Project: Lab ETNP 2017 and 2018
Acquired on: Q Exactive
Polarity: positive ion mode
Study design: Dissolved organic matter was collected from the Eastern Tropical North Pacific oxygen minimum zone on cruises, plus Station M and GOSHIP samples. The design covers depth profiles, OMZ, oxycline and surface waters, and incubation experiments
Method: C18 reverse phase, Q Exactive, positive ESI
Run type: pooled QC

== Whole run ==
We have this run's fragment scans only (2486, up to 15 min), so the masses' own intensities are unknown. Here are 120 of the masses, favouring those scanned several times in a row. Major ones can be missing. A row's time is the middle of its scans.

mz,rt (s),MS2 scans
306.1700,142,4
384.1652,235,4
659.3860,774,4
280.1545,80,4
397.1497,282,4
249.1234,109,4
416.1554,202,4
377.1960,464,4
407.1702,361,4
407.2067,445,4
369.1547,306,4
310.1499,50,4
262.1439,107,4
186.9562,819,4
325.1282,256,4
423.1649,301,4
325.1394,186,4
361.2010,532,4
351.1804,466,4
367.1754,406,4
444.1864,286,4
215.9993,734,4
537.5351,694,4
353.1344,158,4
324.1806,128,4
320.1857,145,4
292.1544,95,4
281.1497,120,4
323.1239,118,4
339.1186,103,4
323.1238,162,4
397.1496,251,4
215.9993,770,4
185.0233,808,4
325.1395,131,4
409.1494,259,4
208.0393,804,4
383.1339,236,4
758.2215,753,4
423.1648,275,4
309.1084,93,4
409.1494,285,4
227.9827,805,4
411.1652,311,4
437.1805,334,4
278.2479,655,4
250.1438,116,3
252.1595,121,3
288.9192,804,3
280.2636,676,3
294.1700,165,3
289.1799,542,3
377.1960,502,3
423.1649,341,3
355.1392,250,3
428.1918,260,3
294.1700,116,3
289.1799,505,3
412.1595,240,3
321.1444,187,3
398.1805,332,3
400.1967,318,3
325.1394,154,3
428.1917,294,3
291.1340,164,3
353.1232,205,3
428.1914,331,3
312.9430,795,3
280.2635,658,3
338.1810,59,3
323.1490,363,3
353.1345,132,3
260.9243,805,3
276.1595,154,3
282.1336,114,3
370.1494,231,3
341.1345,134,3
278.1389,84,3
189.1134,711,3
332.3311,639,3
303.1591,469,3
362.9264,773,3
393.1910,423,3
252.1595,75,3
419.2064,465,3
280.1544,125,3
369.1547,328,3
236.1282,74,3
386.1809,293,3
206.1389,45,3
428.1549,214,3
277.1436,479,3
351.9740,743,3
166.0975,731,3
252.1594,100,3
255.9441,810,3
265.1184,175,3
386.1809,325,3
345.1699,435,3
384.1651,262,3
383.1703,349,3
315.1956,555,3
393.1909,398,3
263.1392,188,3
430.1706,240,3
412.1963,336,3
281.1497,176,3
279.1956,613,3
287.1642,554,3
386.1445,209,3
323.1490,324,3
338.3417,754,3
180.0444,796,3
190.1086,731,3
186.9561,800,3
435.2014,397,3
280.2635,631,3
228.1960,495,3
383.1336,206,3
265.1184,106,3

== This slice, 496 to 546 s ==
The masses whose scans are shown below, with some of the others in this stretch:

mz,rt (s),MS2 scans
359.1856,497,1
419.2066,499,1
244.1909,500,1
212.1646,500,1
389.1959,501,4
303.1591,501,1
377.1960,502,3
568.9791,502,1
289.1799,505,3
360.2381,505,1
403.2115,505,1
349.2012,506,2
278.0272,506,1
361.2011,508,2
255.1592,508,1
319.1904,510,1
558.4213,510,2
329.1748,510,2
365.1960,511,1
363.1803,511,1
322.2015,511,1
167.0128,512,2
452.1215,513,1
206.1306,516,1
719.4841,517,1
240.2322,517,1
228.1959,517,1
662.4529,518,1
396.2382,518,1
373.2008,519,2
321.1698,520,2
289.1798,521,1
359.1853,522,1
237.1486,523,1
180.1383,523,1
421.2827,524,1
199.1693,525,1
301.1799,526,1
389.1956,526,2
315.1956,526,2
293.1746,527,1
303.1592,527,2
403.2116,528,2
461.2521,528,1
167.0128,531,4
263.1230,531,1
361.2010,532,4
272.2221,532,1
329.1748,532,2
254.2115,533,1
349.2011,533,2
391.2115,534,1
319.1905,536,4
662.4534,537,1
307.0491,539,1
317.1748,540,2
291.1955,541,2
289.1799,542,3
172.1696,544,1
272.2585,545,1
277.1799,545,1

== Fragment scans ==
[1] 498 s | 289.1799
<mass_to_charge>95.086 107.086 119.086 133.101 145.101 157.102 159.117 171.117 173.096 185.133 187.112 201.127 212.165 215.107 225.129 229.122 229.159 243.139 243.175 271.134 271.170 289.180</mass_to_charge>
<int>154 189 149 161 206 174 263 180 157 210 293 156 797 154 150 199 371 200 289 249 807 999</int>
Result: The ion is C18H25O3+. Estimated probability 1.00.

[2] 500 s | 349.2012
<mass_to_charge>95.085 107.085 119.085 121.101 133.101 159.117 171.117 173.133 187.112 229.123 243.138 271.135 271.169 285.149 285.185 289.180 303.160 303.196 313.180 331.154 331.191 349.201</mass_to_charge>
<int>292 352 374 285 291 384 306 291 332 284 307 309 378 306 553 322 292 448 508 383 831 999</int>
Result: The ion is C20H29O5+. Estimated probability 0.99.
Chance of each structure: Tricholomalide A, C=C1COC2C3C(=O)CC(C(C)C)C3(C)CC3OC(=O)CC3(C)C12O as [M+H]+, p=0.04; Anhydrocinnzeylanol, CC1=C(C(C)C)CC2(O)C3(C)CC(=O)OC4(C(O)C(C)CCC34O)C12O as [M+H-H2O]+, p=0.03; CC(C)C12C=C3C(O)CC4C5(C)CCC(OC5=O)C4(C)C3(CC1)OO2 as [M+H]+, p=0.03; other, p=0.90

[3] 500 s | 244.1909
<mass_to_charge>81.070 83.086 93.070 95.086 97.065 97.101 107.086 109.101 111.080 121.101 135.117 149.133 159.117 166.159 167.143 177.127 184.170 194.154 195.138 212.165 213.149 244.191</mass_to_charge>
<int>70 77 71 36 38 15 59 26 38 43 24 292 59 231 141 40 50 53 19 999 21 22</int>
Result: Ion C13H26NO3+, likely [M+H]+ of C13H25NO3; structure open. Estimated probability 1.00. Class: Fatty Acyls.

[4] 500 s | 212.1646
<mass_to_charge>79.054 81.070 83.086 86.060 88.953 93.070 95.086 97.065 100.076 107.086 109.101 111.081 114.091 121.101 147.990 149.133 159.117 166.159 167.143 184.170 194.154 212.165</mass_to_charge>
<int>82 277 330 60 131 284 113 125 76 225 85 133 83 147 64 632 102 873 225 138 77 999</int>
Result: The ion is C12H22NO2+. Estimated probability 1.00.

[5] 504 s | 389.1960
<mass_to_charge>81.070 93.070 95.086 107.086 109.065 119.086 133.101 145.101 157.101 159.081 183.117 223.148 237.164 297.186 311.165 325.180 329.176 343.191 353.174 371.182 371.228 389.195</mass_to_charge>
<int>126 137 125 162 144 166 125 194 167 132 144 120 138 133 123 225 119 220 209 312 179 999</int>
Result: The ion is C22H29O6+. Estimated probability 1.00.
Chance of each structure for C22H28O6 [M+H]+: Quassin, COC1=CC(C)C2CC3OC(=O)CC4C(C)=C(OC)C(=O)C(C2(C)C1=O)C34C, p=0.45; COC1=CC(C)C2CC3OC(=O)C=C4C(C)C5OCOC5C(C43C)C2(C)C1=O, p=0.06; other, p=0.49

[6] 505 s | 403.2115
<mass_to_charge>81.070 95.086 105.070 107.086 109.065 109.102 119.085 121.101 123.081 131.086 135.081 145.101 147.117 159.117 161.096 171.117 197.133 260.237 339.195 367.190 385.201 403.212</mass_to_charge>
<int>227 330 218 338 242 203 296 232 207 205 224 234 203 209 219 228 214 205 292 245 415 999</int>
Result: The ion is C23H31O6+. Estimated probability 1.00.

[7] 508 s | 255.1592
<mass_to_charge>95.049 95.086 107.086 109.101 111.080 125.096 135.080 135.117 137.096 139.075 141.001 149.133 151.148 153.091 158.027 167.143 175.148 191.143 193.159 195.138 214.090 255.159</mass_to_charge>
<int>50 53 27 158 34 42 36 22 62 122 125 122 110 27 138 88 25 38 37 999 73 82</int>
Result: The ion is C14H23O4+. Estimated probability 0.96.

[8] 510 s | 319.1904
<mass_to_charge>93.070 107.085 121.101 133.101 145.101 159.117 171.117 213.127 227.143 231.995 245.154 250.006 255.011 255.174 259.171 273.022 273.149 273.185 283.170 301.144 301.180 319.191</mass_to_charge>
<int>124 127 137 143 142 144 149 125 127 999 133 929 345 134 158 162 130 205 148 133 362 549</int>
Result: The ion is C19H27O4+. Estimated probability 0.91.

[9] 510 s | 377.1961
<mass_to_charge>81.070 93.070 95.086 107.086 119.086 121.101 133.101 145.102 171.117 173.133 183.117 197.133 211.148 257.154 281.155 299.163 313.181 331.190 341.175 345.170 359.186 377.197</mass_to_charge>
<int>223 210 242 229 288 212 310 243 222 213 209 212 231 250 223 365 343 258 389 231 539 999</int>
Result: Ion C21H29O6+, likely [M+H]+ of C21H28O6; structure open. Estimated probability 0.86.

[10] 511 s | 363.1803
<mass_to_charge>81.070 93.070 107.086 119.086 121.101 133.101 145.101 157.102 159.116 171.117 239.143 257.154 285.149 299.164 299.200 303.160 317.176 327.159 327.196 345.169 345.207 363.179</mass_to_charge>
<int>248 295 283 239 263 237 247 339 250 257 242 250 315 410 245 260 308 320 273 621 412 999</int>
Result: Ion C20H27O6+, likely [M+H]+ of C20H26O6; structure open. Estimated probability 0.71.

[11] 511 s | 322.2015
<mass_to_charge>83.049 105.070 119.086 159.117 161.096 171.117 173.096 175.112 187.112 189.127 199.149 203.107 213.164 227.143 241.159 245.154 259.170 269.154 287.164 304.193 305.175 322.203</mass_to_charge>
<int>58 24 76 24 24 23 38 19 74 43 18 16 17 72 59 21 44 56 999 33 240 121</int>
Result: Level 3: related to the [M+NH4]+ ion of Psilostachyin B, C=C1C(=O)OC2C1CCC(C)=C1CCC(=O)OC12C, with +C3H6 (+42.0470 Da). Formula C18H24O4, [M+NH4]+. The formula is firmer than the structure.

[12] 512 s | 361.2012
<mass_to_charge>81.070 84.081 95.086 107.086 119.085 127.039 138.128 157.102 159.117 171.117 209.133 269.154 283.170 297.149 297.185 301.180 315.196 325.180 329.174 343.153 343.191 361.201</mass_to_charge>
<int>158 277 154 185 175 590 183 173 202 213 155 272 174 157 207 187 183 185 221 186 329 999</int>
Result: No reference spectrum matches. No confident formula. Mass differences fit H2O to 343.191, CH4O to 329.174, C2H4O2 to 301.180, CH2O2 + H2O to 297.185. Low-mass fragments fit 171.117 C13H15+, 159.117 C12H15+, 127.039 C6H7O3+, 107.086 C8H11+, 84.081 C5H10N+. Possible markers: 84.081 (lysine or pipecolate immonium).

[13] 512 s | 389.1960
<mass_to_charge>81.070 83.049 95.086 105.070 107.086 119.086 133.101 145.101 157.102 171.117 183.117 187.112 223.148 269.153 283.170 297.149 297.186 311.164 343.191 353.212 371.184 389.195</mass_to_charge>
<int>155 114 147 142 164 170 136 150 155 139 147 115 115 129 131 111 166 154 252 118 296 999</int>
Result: The ion is C22H29O6+. Estimated probability 1.00.

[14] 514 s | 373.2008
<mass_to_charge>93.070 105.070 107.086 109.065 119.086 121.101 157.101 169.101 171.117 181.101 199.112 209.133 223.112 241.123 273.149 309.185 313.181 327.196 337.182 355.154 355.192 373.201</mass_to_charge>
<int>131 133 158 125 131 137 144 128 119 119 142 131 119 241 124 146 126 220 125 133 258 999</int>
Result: The ion is C22H29O5+. Estimated probability 0.99.

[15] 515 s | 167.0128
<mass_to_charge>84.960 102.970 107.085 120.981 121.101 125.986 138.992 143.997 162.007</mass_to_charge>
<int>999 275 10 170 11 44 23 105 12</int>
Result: Likely inorganic or metal-containing ion. Estimated probability 0.80.

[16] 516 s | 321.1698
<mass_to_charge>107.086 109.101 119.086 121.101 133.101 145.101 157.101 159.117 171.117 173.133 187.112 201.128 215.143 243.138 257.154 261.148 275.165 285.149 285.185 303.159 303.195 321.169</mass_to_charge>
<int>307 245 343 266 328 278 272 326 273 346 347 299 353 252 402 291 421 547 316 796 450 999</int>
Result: Ion C18H25O5+, likely [M+H]+ of C18H24O5; structure open. Estimated probability 0.89.

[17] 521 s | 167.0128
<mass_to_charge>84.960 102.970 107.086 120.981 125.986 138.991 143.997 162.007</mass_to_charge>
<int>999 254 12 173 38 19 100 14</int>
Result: Likely inorganic or metal-containing ion. Estimated probability 0.80.

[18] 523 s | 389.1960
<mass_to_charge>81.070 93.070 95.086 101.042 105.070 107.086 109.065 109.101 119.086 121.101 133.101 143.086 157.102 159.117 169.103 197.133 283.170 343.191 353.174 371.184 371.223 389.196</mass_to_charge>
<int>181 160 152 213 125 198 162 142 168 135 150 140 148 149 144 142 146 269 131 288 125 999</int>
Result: The ion is C22H29O6+. Estimated probability 1.00.
Chance of each structure for C22H28O6 [M+H]+: Quassin, COC1=CC(C)C2CC3OC(=O)CC4C(C)=C(OC)C(=O)C(C2(C)C1=O)C34C, p=0.45; COC1=CC(C)C2CC3OC(=O)C=C4C(C)C5OCOC5C(C43C)C2(C)C1=O, p=0.05; other, p=0.50

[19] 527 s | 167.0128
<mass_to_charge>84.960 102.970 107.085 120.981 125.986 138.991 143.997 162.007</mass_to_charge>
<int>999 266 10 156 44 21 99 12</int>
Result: Likely inorganic or metal-containing ion. Estimated probability 0.80.

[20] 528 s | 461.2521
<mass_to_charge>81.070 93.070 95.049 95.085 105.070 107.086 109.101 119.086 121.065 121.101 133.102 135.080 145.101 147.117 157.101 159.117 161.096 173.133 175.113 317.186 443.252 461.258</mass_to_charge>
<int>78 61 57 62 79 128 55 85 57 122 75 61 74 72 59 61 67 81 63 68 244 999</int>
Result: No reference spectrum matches. No confident formula. Low-mass fragments fit 173.133 C13H17+, 121.101 C9H13+, 119.086 C9H11+, 107.086 C8H11+, 105.070 C8H9+.

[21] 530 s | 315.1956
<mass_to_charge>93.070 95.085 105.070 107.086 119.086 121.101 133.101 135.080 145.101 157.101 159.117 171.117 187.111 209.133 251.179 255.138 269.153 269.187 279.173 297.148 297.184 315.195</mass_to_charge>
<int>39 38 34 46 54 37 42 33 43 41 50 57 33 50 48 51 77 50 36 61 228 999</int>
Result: The ion is C20H27O3+. Estimated probability 1.00.

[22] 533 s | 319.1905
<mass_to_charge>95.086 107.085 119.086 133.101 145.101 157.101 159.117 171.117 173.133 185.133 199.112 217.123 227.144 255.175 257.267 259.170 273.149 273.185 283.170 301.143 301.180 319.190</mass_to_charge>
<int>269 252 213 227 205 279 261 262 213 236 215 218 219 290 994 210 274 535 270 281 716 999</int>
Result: The ion is C19H27O4+. Estimated probability 1.00.

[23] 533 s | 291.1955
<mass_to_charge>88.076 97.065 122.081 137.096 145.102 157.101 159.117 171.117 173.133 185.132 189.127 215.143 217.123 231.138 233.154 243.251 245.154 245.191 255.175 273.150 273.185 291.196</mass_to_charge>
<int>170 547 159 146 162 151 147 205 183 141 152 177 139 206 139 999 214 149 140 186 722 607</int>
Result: The ion is C18H27O3+. Estimated probability 1.00.

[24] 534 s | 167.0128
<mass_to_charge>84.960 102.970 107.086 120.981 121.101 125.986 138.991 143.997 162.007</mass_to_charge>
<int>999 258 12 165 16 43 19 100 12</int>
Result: Likely inorganic or metal-containing ion. Estimated probability 0.80.

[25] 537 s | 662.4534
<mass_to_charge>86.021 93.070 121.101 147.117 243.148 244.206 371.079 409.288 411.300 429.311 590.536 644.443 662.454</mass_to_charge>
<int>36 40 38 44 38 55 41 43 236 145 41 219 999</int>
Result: Tentative composition C40H60N3O5+. This scan alone may not settle the call. Estimated probability 0.80.

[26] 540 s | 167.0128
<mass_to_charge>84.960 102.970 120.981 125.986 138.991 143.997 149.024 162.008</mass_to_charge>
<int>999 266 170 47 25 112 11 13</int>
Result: Likely inorganic or metal-containing ion. Estimated probability 0.80.

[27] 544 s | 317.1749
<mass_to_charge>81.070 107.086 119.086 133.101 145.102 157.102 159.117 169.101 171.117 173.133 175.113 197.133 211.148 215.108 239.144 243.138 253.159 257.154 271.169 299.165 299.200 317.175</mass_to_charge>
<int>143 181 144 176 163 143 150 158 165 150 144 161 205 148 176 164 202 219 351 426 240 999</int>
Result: Ion C19H25O4+, likely [M+H]+ of C19H24O4; structure open. Estimated probability 0.74.

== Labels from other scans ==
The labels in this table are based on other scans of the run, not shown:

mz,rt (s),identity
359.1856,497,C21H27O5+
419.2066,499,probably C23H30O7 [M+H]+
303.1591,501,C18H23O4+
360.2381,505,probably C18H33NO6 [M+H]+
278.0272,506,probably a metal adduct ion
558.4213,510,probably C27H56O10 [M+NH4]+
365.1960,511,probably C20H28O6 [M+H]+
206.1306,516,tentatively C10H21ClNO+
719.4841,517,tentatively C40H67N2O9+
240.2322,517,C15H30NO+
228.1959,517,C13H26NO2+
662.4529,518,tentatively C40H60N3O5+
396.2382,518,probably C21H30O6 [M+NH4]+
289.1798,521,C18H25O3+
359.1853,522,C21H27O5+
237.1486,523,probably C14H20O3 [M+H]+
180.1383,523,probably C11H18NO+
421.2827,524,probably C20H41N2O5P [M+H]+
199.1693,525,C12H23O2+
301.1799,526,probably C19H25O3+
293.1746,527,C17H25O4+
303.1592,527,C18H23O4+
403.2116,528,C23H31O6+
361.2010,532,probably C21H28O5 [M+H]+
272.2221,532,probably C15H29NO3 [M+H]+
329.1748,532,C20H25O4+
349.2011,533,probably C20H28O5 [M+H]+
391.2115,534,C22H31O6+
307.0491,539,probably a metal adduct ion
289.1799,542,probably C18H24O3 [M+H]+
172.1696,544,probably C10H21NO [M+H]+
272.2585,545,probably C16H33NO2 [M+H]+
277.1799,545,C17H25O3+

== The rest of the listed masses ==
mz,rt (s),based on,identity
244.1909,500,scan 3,probably C13H25NO3 [M+H]+
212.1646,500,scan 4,C12H22NO2+
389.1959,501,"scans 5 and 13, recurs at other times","C22H29O6+ (perhaps background, or a peak's tail)"
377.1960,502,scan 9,probably C21H28O6 [M+H]+
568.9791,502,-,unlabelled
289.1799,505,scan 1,C18H25O3+
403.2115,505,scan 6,C23H31O6+
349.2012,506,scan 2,C20H29O5+
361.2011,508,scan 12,unlabelled
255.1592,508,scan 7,C14H23O4+
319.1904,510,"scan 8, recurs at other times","C19H27O4+ (perhaps background, or a peak's tail)"
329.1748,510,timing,probably [M+H-2H2O]+ of the molecule that gives 365.1960 (C20H28O6)
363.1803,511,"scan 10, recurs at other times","probably C20H26O6 [M+H]+ (perhaps background, or a peak's tail)"
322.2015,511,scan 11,probably C18H24O4 [M+NH4]+
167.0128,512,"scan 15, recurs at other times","probably an inorganic or metal-containing ion (perhaps background, or a peak's tail)"
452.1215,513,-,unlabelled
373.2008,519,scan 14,C22H29O5+
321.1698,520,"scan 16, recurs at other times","probably C18H24O5 [M+H]+ (perhaps background, or a peak's tail)"
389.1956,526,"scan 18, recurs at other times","C22H29O6+ (perhaps background, or a peak's tail)"
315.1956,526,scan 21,C20H27O3+
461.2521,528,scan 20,unlabelled
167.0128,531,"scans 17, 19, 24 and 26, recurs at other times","probably an inorganic or metal-containing ion (perhaps background, or a peak's tail)"
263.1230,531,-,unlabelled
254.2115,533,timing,probably [M+H-H2O]+ of the molecule that gives 272.2221 (C15H29NO3)
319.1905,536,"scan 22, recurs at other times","C19H27O4+ (perhaps background, or a peak's tail)"
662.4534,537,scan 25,tentatively C40H60N3O5+
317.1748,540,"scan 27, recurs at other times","probably C19H24O4 [M+H]+ (perhaps background, or a peak's tail)"
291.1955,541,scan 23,C18H27O3+

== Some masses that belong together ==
- At 511 s, 2 masses probably come from one molecule, C20H28O6: 365.1960 [M+H]+ and 329.1748 [M+H-2H2O]+.
- At 532 s, 2 masses probably come from one molecule, C15H29NO3: 272.2221 [M+H]+ and 254.2115 [M+H-H2O]+.